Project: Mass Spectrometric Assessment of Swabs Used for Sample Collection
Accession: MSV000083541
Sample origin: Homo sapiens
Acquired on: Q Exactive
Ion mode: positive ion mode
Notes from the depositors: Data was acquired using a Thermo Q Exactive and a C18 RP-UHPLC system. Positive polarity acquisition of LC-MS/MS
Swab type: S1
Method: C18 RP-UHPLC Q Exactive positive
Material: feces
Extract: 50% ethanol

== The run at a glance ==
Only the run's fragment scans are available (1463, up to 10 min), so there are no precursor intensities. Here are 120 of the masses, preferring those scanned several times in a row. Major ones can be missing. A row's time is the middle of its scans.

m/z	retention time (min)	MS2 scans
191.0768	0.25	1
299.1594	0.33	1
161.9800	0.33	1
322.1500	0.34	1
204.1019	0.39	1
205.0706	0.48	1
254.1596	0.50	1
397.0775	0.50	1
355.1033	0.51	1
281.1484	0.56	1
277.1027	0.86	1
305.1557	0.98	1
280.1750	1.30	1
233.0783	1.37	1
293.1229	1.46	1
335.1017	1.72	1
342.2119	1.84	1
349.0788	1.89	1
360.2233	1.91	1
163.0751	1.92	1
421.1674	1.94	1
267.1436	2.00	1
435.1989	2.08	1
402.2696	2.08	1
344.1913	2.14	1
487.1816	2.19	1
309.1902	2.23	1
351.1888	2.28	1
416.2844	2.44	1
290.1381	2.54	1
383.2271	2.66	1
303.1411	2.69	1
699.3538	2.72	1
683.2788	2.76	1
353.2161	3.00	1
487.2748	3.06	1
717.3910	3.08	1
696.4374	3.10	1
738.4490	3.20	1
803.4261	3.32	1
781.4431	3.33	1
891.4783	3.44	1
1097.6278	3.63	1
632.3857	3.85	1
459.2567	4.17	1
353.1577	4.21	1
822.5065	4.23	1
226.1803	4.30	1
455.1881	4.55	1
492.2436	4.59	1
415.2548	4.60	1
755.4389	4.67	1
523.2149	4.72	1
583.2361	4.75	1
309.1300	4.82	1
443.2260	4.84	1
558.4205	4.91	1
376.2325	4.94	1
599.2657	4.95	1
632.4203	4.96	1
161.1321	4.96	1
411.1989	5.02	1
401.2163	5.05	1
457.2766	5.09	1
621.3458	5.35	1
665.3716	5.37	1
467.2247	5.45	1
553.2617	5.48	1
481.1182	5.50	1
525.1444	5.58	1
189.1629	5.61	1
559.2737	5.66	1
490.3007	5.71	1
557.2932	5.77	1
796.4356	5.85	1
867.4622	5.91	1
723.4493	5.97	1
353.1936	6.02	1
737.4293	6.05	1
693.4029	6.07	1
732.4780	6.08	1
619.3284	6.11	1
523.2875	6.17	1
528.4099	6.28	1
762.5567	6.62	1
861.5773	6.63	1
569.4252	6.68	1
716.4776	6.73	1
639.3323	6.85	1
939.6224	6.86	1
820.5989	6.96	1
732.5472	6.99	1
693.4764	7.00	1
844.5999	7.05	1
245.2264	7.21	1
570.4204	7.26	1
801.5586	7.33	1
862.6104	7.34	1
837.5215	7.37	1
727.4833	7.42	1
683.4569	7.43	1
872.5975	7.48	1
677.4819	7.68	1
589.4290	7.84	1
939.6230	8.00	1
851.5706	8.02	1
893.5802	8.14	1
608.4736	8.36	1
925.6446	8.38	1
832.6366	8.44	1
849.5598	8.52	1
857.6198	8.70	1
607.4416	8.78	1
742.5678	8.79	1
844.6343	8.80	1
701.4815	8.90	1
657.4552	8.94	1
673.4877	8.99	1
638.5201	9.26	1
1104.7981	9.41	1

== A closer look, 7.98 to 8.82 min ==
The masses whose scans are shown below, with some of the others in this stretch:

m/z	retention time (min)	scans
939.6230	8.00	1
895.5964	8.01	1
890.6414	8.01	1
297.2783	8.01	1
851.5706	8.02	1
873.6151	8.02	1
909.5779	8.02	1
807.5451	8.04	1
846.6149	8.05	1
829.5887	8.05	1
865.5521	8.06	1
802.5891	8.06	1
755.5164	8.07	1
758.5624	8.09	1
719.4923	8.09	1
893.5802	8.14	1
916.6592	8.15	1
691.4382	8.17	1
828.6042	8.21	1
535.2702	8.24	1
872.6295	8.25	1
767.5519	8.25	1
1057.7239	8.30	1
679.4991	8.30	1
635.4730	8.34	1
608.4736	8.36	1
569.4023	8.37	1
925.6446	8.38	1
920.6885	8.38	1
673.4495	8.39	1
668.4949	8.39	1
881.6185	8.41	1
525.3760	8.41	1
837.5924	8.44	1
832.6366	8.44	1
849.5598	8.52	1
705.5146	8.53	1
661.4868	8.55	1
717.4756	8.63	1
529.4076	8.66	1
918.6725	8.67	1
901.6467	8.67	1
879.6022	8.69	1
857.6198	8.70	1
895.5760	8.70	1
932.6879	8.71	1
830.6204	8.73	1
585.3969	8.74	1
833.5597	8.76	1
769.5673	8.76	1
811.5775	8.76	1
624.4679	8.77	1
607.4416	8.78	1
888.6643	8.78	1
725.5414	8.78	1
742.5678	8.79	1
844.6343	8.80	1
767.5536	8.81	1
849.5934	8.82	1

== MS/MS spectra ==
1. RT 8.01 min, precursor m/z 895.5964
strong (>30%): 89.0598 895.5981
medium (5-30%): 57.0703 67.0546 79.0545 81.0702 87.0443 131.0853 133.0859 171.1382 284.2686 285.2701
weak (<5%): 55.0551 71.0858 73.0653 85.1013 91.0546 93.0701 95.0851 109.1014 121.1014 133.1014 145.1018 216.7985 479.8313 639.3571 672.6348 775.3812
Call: Tentatively CCCCCCCCCCCCCCCC(=O)OCCOCCOCCOCCOCCOCCOCCOCCOCCOCCOCCOCCOCCOCCO or a related isomer (C44H88O16, [M+Na]+). This ion alone may not settle the call. Estimated probability 0.55.
Assigned peaks: 895.5981: C44H88NaO16+ (precursor); 639.3571: C28H56NaO14+; 171.1382: C10H19O2+; 145.1018: C11H13+; 131.0853: C10H11+; 121.1014: C9H13+; 109.1014: C8H13+; 95.0851: C7H11+; 93.0701: C7H9+; 91.0546: C7H7+; 89.0598: C4H9O2+; 87.0443: C4H7O2+; 85.1013: C6H13+; 81.0702: C6H9+; 79.0545: C6H7+; 73.0653: C4H9O+; 71.0858: C5H11+; 67.0546: C5H7+; 57.0703: C4H9+; 55.0551: C4H7+

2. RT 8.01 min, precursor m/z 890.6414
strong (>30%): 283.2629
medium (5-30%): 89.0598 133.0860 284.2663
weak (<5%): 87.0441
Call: Elutes with scan 1, and together they fit one molecule, C44H88O16, as [M+Na]+ there and [M+NH4]+ here. [M+NH4]+ of C44H88O16; probably CCCCCCCCCCCCCCCC(=O)OCCOCCOCCOCCOCCOCCOCCOCCOCCOCCOCCOCCOCCOCCO or a near isomer. Estimated probability 0.73.
Assigned peaks: 283.2629: C18H35O2+; 89.0598: C4H9O2+; 87.0441: C4H7O2+

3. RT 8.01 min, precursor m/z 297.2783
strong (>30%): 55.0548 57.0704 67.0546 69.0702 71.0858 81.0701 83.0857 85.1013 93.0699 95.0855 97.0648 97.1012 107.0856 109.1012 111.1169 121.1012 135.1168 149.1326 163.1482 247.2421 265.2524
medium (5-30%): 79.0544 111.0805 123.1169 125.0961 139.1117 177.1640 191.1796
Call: Tentatively the lipid FA 18:1 methyl ester (C19H36O2, [M+H]+). Estimated probability 0.65.
Assigned peaks: 265.2524: C18H33O+ loss of CH4O; 247.2421: C18H31+; 163.1482: C12H19+; 149.1326: C11H17+; 139.1117: C9H15O+; 135.1168: C10H15+; 125.0961: C8H13O+; 123.1169: C9H15+; 121.1012: C9H13+; 111.1169: C8H15+; 111.0805: C7H11O+; 109.1012: C8H13+; 107.0856: C8H11+; 97.1012: C7H13+; 97.0648: C6H9O+; 95.0855: C7H11+; 93.0699: C7H9+; 85.1013: C6H13+; 83.0857: C6H11+; 81.0701: C6H9+; 79.0544: C6H7+; 71.0858: C5H11+; 69.0702: C5H9+; 67.0546: C5H7+; 57.0704: C4H9+; 55.0548: C4H7+

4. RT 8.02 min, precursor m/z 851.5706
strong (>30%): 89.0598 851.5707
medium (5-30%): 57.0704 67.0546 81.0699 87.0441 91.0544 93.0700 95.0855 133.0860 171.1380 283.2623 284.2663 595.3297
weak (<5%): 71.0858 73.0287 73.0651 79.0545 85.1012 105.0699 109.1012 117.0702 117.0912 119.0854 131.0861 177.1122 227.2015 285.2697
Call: Tentatively CCCCCCCCCCCCCCCC(=O)OCCOCCOCCOCCOCCOCCOCCOCCOCCOCCOCCOCCOCCO or a related isomer (C42H84O15, [M+Na]+). This ion alone may not settle the call. Estimated probability 0.66.
Assigned peaks: 851.5707: C42H84NaO15+ (precursor); 595.3297: C26H52NaO13+; 227.2015: C14H27O2+; 171.1380: C10H19O2+; 131.0861: C10H11+; 119.0854: C9H11+; 117.0912: C6H13O2+; 117.0702: C9H9+; 109.1012: C8H13+; 105.0699: C8H9+; 95.0855: C7H11+; 93.0700: C7H9+; 91.0544: C7H7+; 89.0598: C4H9O2+; 87.0441: C4H7O2+; 85.1012: C6H13+; 81.0699: C6H9+; 79.0545: C6H7+; 73.0651: C4H9O+; 73.0287: C3H5O2+; 71.0858: C5H11+; 67.0546: C5H7+; 57.0704: C4H9+

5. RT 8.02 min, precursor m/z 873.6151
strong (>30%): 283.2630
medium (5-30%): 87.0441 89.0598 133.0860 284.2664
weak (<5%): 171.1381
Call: Appears at about the same time as scan 2, and together they fit one molecule, C44H88O16, as [M+NH4]+ there and [M+H]+ here. Tentatively CCCCCCCCCCCCCCCC(=O)OCCOCCOCCOCCOCCOCCOCCOCCOCCOCCOCCOCCOCCOCCO or a related isomer (C44H88O16, [M+H]+). Estimated probability 0.63.
Assigned peaks: 283.2630: C18H35O2+; 171.1381: C10H19O2+; 89.0598: C4H9O2+; 87.0441: C4H7O2+

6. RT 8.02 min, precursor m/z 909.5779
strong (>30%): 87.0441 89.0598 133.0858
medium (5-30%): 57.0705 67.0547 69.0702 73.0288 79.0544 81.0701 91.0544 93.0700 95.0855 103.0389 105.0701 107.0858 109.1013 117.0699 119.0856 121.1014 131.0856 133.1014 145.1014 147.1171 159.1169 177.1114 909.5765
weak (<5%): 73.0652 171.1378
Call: C44H86NaO17+; most likely C44H86O17 as [M+Na]+. No structure assigned. This ion alone may not settle the call. Estimated probability 0.71.
Assigned peaks: 909.5765: C44H86NaO17+ (precursor); 171.1378: C10H19O2+; 159.1169: C12H15+; 147.1171: C11H15+; 145.1014: C11H13+; 131.0856: C10H11+; 121.1014: C9H13+; 119.0856: C9H11+; 117.0699: C9H9+; 109.1013: C8H13+; 107.0858: C8H11+; 105.0701: C8H9+; 103.0389: C4H7O3+; 95.0855: C7H11+; 93.0700: C7H9+; 91.0544: C7H7+; 89.0598: C4H9O2+; 87.0441: C4H7O2+; 81.0701: C6H9+; 79.0544: C6H7+; 73.0652: C4H9O+; 73.0288: C3H5O2+; 69.0702: C5H9+; 67.0547: C5H7+; 57.0705: C4H9+

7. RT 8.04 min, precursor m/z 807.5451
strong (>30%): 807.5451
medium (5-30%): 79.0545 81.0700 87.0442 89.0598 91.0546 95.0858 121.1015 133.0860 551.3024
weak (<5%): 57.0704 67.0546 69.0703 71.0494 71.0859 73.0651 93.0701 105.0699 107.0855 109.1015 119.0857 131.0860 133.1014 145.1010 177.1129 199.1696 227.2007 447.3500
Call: Tentatively CCCCCCCCCCCCCCCC(=O)OCCOCCOCCOCCOCCOCCOCCOCCOCCOCCOCCOCCO or a related isomer (C40H80O14, [M+Na]+). This ion alone may not settle the call. Estimated probability 0.60.
Assigned peaks: 807.5451: C40H80NaO14+ (precursor); 551.3024: C24H48NaO12+; 227.2007: C14H27O2+; 199.1696: C12H23O2+; 145.1010: C11H13+; 131.0860: C10H11+; 121.1015: C9H13+; 119.0857: C9H11+; 109.1015: C8H13+; 107.0855: C8H11+; 105.0699: C8H9+; 95.0858: C7H11+; 93.0701: C7H9+; 91.0546: C7H7+; 89.0598: C4H9O2+; 87.0442: C4H7O2+; 81.0700: C6H9+; 79.0545: C6H7+; 73.0651: C4H9O+; 71.0859: C5H11+; 71.0494: C4H7O+; 69.0703: C5H9+; 67.0546: C5H7+; 57.0704: C4H9+

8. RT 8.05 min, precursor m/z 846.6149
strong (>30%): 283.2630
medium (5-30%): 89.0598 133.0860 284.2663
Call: Comes out with scan 4, and together they fit one molecule, C42H84O15, as [M+Na]+ there and [M+NH4]+ here. [M+NH4]+ of C42H84O15; probably CCCCCCCCCCCCCCCC(=O)OCCOCCOCCOCCOCCOCCOCCOCCOCCOCCOCCOCCOCCO or a near isomer. Estimated probability 0.74. Likely class: Fatty Acyls.
Assigned peaks: 283.2630: C18H35O2+; 89.0598: C4H9O2+

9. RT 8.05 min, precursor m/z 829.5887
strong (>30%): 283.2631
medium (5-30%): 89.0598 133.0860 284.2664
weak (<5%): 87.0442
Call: Elutes with scan 8, and together they fit one molecule, C42H84O15, as [M+NH4]+ there and [M+H]+ here. Tentatively CCCCCCCCCCCCCCCC(=O)OCCOCCOCCOCCOCCOCCOCCOCCOCCOCCOCCOCCOCCO or a related isomer (C42H84O15, [M+H]+). Estimated probability 0.66.
Assigned peaks: 283.2631: C18H35O2+; 89.0598: C4H9O2+; 87.0442: C4H7O2+

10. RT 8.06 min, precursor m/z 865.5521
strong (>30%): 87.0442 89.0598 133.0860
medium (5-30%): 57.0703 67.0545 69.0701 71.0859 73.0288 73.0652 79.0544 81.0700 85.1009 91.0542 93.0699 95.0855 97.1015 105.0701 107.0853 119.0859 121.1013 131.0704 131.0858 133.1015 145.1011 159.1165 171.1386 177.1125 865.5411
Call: C42H82NaO16+; most likely C42H82O16 as [M+Na]+. No structure assigned. This ion alone may not settle the call. Estimated probability 0.82.
Assigned peaks: 865.5411: C42H82NaO16+ (precursor); 171.1386: C10H19O2+; 159.1165: C12H15+; 145.1011: C11H13+; 131.0858: C10H11+; 131.0704: C6H11O3+; 121.1013: C9H13+; 119.0859: C9H11+; 107.0853: C8H11+; 105.0701: C8H9+; 97.1015: C7H13+; 95.0855: C7H11+; 93.0699: C7H9+; 91.0542: C7H7+; 89.0598: C4H9O2+; 87.0442: C4H7O2+; 85.1009: C6H13+; 81.0700: C6H9+; 79.0544: C6H7+; 73.0652: C4H9O+; 73.0288: C3H5O2+; 71.0859: C5H11+; 69.0701: C5H9+; 67.0545: C5H7+; 57.0703: C4H9+

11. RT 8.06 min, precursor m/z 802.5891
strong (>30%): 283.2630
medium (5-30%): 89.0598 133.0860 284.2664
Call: Elutes with scan 7, and the two masses fit one molecule, C40H80O14, as [M+Na]+ there and [M+NH4]+ here. [M+NH4]+ of C40H80O14; probably CCCCCCCCCCCCCCCC(=O)OCCOCCOCCOCCOCCOCCOCCOCCOCCOCCOCCOCCO or a near isomer. Estimated probability 0.72.
Assigned peaks: 283.2630: C18H35O2+; 89.0598: C4H9O2+

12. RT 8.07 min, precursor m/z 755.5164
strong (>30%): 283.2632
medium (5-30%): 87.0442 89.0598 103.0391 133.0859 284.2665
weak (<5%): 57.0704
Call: Tentatively CCCCCCCCCCCCCCCC(=O)OCCOCCOCCOCCOCCOCCOCCOCCOCCOCCOCC(=O)O or a related isomer (C38H74O14, [M+H]+). Estimated probability 0.53.
Assigned peaks: 283.2632: C18H35O2+; 103.0391: C4H7O3+; 89.0598: C4H9O2+; 87.0442: C4H7O2+; 57.0704: C4H9+

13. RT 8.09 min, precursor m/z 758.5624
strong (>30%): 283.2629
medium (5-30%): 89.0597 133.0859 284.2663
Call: [M+NH4]+ of C38H76O13; probably CCCCCCCCCCCCCCCC(=O)OCCOCCOCCOCCOCCOCCOCCOCCOCCOCCOCCO or a near isomer. Estimated probability 0.72. Likely class: Fatty Acyls.
Assigned peaks: 283.2629: C18H35O2+; 89.0597: C4H9O2+

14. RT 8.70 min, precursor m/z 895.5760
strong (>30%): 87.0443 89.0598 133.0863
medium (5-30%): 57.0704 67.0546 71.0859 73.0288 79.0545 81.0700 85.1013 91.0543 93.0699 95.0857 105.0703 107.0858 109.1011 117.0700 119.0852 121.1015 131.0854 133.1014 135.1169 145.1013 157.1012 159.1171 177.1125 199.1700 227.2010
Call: C44H88KO15+; most likely C44H88O15 as [M+K]+. No structure assigned. This ion alone may not settle the call. Estimated probability 0.72.
Assigned peaks: 227.2010: C14H27O2+; 199.1700: C12H23O2+; 159.1171: C12H15+; 157.1012: C12H13+; 145.1013: C11H13+; 135.1169: C10H15+; 131.0854: C10H11+; 121.1015: C9H13+; 119.0852: C9H11+; 117.0700: C9H9+; 109.1011: C8H13+; 107.0858: C8H11+; 105.0703: C8H9+; 95.0857: C7H11+; 93.0699: C7H9+; 91.0543: C7H7+; 89.0598: C4H9O2+; 87.0443: C4H7O2+; 85.1013: C6H13+; 81.0700: C6H9+; 79.0545: C6H7+; 73.0288: C3H5O2+; 71.0859: C5H11+; 67.0546: C5H7+; 57.0704: C4H9+

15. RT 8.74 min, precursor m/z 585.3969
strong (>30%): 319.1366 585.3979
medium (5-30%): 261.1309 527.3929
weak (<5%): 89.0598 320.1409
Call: Tentatively CCCCCCCCCCCCCCCCCC(=O)OCCOCCOCCOCCOCCOCC(=O)O or a related isomer (C30H58O9, [M+Na]+). Estimated probability 0.70. Likely class: Carboxylic acids and derivatives.
Assigned peaks: 585.3979: C30H58NaO9+ (precursor); 319.1366: C12H24NaO8+; 261.1309: C10H22NaO6+; 89.0598: C4H9O2+

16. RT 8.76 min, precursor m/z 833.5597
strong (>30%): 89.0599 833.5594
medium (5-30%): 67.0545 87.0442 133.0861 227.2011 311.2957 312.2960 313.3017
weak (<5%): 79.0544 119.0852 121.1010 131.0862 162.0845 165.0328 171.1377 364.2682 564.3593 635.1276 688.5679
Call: Tentatively CCCCCCCCCCCC(=O)OCCOCCOCCOCCOCCOCCOCCOCCOCCOCCOCCOC(=O)CCCCCCC or a related isomer (C42H82O14, [M+Na]+). This ion alone may not settle the call. Estimated probability 0.66.
Assigned peaks: 833.5594: C42H82NaO14+ (precursor); 311.2957: C20H39O2+; 227.2011: C14H27O2+; 171.1377: C10H19O2+; 131.0862: C10H11+; 121.1010: C9H13+; 119.0852: C9H11+; 89.0599: C4H9O2+; 87.0442: C4H7O2+; 79.0544: C6H7+; 67.0545: C5H7+

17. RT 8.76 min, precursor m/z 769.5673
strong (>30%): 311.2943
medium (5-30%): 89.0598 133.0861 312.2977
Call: Tentatively CCCCCCCCCCCCCCCCCC(=O)OCCOCCOCCOCCOCCOCCOCCOCCOCCOCCOCCO or a related isomer (C40H80O13, [M+H]+). Estimated probability 0.67.
Assigned peaks: 311.2943: C20H39O2+; 89.0598: C4H9O2+

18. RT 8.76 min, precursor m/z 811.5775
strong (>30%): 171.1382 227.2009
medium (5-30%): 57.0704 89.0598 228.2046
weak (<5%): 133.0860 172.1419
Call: Comes out with scan 16, and the two masses fit one molecule, C42H82O14, as [M+Na]+ there and [M+H]+ here. [M+H]+ of C42H82O14; probably CCCCCCCCCCCC(=O)OCCOCCOCCOCCOCCOCCOCCOCCOCCOCCOCCOC(=O)CCCCCCC or a near isomer. Estimated probability 0.71.
Assigned peaks: 227.2009: C14H27O2+; 171.1382: C10H19O2+; 89.0598: C4H9O2+; 57.0704: C4H9+

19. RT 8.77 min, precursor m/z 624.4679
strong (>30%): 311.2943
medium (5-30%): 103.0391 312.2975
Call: Tentatively CCCCCCCCCCCCCCCCCC(=O)OCCOCCOCCOCCOCCOCCOCC(=O)O or a related isomer (C32H62O10, [M+NH4]+). Estimated probability 0.50. Likely class: Carboxylic acids and derivatives.
Assigned peaks: 311.2943: C20H39O2+; 103.0391: C4H7O3+

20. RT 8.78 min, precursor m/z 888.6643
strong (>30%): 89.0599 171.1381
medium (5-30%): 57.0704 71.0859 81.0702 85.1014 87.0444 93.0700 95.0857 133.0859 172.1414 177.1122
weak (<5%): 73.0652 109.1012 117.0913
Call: Fragments with one fitting formula: 171.1381 C10H19O2+, 95.0857 C7H11+, 93.0700 C7H9+, 89.0599 C4H9O2+, 87.0444 C4H7O2+, 85.1014 C6H13+, 81.0702 C6H9+, 71.0859 C5H11+, 57.0704 C4H9+. Often a marker: 89.0599 (polyethylene glycol unit); isomers are possible.

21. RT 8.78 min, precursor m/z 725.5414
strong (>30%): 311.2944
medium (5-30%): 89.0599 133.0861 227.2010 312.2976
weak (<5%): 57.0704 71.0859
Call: Tentatively CCCCCCCCCCCCCCCCCC(=O)OCCOCCOCCOCCOCCOCCOCCOCCOCCOCCO or a related isomer (C38H76O12, [M+H]+). Estimated probability 0.55.
Assigned peaks: 311.2944: C20H39O2+; 227.2010: C14H27O2+; 89.0599: C4H9O2+; 71.0859: C5H11+; 57.0704: C4H9+

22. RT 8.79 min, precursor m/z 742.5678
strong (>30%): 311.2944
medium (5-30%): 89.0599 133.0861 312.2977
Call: Comes out with scan 21, and together they fit one molecule, C38H76O12, as [M+H]+ there and [M+NH4]+ here. Tentatively CCCCCCCCCCCCCCCCCC(=O)OCCOCCOCCOCCOCCOCCOCCOCCOCCOCCO or a related isomer (C38H76O12, [M+NH4]+). Estimated probability 0.69.
Assigned peaks: 311.2944: C20H39O2+; 89.0599: C4H9O2+

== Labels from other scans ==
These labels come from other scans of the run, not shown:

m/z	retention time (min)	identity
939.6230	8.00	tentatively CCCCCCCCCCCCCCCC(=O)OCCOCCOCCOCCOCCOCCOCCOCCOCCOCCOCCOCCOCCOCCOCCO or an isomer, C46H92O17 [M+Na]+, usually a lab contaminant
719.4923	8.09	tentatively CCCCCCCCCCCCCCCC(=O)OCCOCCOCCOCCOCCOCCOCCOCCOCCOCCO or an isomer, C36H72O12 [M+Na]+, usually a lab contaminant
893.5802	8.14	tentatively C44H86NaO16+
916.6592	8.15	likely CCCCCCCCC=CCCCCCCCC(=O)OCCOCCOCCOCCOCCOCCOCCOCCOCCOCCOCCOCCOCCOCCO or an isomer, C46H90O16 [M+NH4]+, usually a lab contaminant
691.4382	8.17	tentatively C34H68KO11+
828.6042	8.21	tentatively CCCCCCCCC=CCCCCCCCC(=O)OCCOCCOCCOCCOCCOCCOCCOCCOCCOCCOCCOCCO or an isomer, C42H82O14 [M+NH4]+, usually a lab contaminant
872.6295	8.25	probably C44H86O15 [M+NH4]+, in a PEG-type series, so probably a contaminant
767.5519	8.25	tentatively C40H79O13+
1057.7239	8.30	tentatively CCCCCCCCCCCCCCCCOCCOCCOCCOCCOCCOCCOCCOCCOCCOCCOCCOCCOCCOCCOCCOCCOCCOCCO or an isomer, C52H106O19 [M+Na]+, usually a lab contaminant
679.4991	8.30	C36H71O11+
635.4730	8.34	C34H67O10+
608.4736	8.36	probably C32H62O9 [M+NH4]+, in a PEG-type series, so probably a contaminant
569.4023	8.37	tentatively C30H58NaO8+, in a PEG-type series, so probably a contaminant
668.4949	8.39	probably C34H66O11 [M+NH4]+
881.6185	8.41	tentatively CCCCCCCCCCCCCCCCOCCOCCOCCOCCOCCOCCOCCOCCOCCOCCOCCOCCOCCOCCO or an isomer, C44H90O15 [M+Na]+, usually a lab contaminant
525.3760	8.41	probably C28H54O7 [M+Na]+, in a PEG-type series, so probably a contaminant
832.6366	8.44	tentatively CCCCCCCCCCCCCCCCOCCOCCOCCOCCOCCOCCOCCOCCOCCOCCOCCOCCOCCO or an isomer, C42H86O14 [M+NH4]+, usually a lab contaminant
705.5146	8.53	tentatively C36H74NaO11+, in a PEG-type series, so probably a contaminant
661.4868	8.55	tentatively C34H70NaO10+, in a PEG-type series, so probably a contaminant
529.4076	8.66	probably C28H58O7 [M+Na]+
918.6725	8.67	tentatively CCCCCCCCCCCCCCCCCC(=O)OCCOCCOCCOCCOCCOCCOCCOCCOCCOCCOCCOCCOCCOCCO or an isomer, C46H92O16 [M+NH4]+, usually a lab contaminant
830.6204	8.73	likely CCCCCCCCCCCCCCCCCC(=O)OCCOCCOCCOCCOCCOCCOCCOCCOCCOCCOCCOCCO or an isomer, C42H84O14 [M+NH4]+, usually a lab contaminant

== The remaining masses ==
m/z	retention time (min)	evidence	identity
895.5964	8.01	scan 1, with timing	probably [M+Na]+ of the molecule that gives 890.6414 (C44H88O16), usually a lab contaminant
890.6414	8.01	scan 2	likely CCCCCCCCCCCCCCCC(=O)OCCOCCOCCOCCOCCOCCOCCOCCOCCOCCOCCOCCOCCOCCO or an isomer, C44H88O16 [M+NH4]+, usually a lab contaminant
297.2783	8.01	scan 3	tentatively FA 18:1 methyl ester, C19H36O2 [M+H]+
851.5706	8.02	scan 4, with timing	probably [M+Na]+ of the molecule that gives 846.6149 (C42H84O15), usually a lab contaminant
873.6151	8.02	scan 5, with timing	probably [M+H]+ of the molecule that gives 890.6414 (C44H88O16), usually a lab contaminant
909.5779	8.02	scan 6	probably C44H86O17 [M+Na]+
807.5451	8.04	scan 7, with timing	probably [M+Na]+ of the molecule that gives 802.5891 (C40H80O14), usually a lab contaminant
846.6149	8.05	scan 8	likely CCCCCCCCCCCCCCCC(=O)OCCOCCOCCOCCOCCOCCOCCOCCOCCOCCOCCOCCOCCO or an isomer, C42H84O15 [M+NH4]+, usually a lab contaminant
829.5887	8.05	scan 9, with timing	probably [M+H]+ of the molecule that gives 846.6149 (C42H84O15), usually a lab contaminant
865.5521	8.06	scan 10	probably C42H82O16 [M+Na]+
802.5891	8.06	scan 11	likely CCCCCCCCCCCCCCCC(=O)OCCOCCOCCOCCOCCOCCOCCOCCOCCOCCOCCOCCO or an isomer, C40H80O14 [M+NH4]+, usually a lab contaminant
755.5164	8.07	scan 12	tentatively CCCCCCCCCCCCCCCC(=O)OCCOCCOCCOCCOCCOCCOCCOCCOCCOCCOCC(=O)O or an isomer, C38H74O14 [M+H]+, usually a lab contaminant
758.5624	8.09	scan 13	likely CCCCCCCCCCCCCCCC(=O)OCCOCCOCCOCCOCCOCCOCCOCCOCCOCCOCCO or an isomer, C38H76O13 [M+NH4]+, usually a lab contaminant
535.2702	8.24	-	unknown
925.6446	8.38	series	probably a PEG-type polymer or detergent, one of a series 44.026 Da apart in neutral mass
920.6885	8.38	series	probably a PEG-type polymer or detergent, one of a series 44.026 Da apart in neutral mass
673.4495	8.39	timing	probably [M+Na]+ of the molecule that gives 668.4949 (C34H66O11)
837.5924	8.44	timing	probably [M+Na]+ of the molecule that gives 832.6366 (C42H86O14), usually a lab contaminant
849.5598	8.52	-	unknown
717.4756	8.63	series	probably a PEG-type polymer or detergent, one of a series 44.026 Da apart in neutral mass
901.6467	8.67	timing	probably [M+H]+ of the molecule that gives 918.6725 (C46H92O16), usually a lab contaminant
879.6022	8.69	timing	probably [M+Na]+ of the molecule that gives 895.5760 (C44H88O15)
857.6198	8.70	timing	probably [M+H]+ of the molecule that gives 895.5760 (C44H88O15)
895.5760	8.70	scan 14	probably C44H88O15 [M+K]+
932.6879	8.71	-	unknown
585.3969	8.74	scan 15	tentatively CCCCCCCCCCCCCCCCCC(=O)OCCOCCOCCOCCOCCOCC(=O)O or an isomer, C30H58O9 [M+Na]+, usually a lab contaminant
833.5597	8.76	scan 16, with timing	probably [M+Na]+ of the molecule that gives 811.5775 (C42H82O14), usually a lab contaminant
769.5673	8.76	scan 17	tentatively CCCCCCCCCCCCCCCCCC(=O)OCCOCCOCCOCCOCCOCCOCCOCCOCCOCCOCCO or an isomer, C40H80O13 [M+H]+, usually a lab contaminant
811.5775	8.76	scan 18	likely CCCCCCCCCCCC(=O)OCCOCCOCCOCCOCCOCCOCCOCCOCCOCCOCCOC(=O)CCCCCCC or an isomer, C42H82O14 [M+H]+, usually a lab contaminant
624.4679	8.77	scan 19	tentatively CCCCCCCCCCCCCCCCCC(=O)OCCOCCOCCOCCOCCOCCOCC(=O)O or an isomer, C32H62O10 [M+NH4]+, usually a lab contaminant
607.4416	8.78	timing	probably [M+H]+ of the molecule that gives 624.4679 (C32H62O10), usually a lab contaminant
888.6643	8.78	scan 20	unknown
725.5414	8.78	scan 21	tentatively CCCCCCCCCCCCCCCCCC(=O)OCCOCCOCCOCCOCCOCCOCCOCCOCCOCCO or an isomer, C38H76O12 [M+H]+, usually a lab contaminant
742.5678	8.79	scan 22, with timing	probably [M+NH4]+ of the molecule that gives 725.5414 (C38H76O12), usually a lab contaminant
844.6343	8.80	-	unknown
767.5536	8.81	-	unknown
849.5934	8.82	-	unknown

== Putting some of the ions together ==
- At 8.01 min, 3 masses probably come from one molecule, likely CCCCCCCCCCCCCCCC(=O)OCCOCCOCCOCCOCCOCCOCCOCCOCCOCCOCCOCCOCCOCCO or an isomer (C44H88O16), usually a lab contaminant: 890.6414 [M+NH4]+, 873.6151 [M+H]+ and 895.5964 [M+Na]+.
- At 8.05 min, 3 masses probably come from one molecule, likely CCCCCCCCCCCCCCCC(=O)OCCOCCOCCOCCOCCOCCOCCOCCOCCOCCOCCOCCOCCO or an isomer (C42H84O15), usually a lab contaminant: 846.6149 [M+NH4]+, 829.5887 [M+H]+ and 851.5706 [M+Na]+.
- At 8.06 min, 2 masses probably come from one molecule, likely CCCCCCCCCCCCCCCC(=O)OCCOCCOCCOCCOCCOCCOCCOCCOCCOCCOCCOCCO or an isomer (C40H80O14), usually a lab contaminant: 802.5891 [M+NH4]+ and 807.5451 [M+Na]+.
- At 8.39 min, 2 masses probably come from one molecule, C34H66O11: 668.4949 [M+NH4]+ and 673.4495 [M+Na]+.
- At 8.44 min, 2 masses probably come from one molecule, tentatively CCCCCCCCCCCCCCCCOCCOCCOCCOCCOCCOCCOCCOCCOCCOCCOCCOCCOCCO or an isomer (C42H86O14), usually a lab contaminant: 832.6366 [M+NH4]+ and 837.5924 [M+Na]+.
- At 8.67 min, 2 masses probably come from one molecule, tentatively CCCCCCCCCCCCCCCCCC(=O)OCCOCCOCCOCCOCCOCCOCCOCCOCCOCCOCCOCCOCCOCCO or an isomer (C46H92O16), usually a lab contaminant: 918.6725 [M+NH4]+ and 901.6467 [M+H]+.
- At 8.70 min, 3 masses probably come from one molecule, C44H88O15: 895.5760 [M+K]+, 857.6198 [M+H]+ and 879.6022 [M+Na]+.
- At 8.76 min, 2 masses probably come from one molecule, likely CCCCCCCCCCCC(=O)OCCOCCOCCOCCOCCOCCOCCOCCOCCOCCOCCOC(=O)CCCCCCC or an isomer (C42H82O14), usually a lab contaminant: 811.5775 [M+H]+ and 833.5597 [M+Na]+.
- At 8.77 min, 2 masses probably come from one molecule, tentatively CCCCCCCCCCCCCCCCCC(=O)OCCOCCOCCOCCOCCOCCOCC(=O)O or an isomer (C32H62O10), usually a lab contaminant: 624.4679 [M+NH4]+ and 607.4416 [M+H]+.
- At 8.78 min, 2 masses probably come from one molecule, tentatively CCCCCCCCCCCCCCCCCC(=O)OCCOCCOCCOCCOCCOCCOCCOCCOCCOCCO or an isomer (C38H76O12), usually a lab contaminant: 725.5414 [M+H]+ and 742.5678 [M+NH4]+.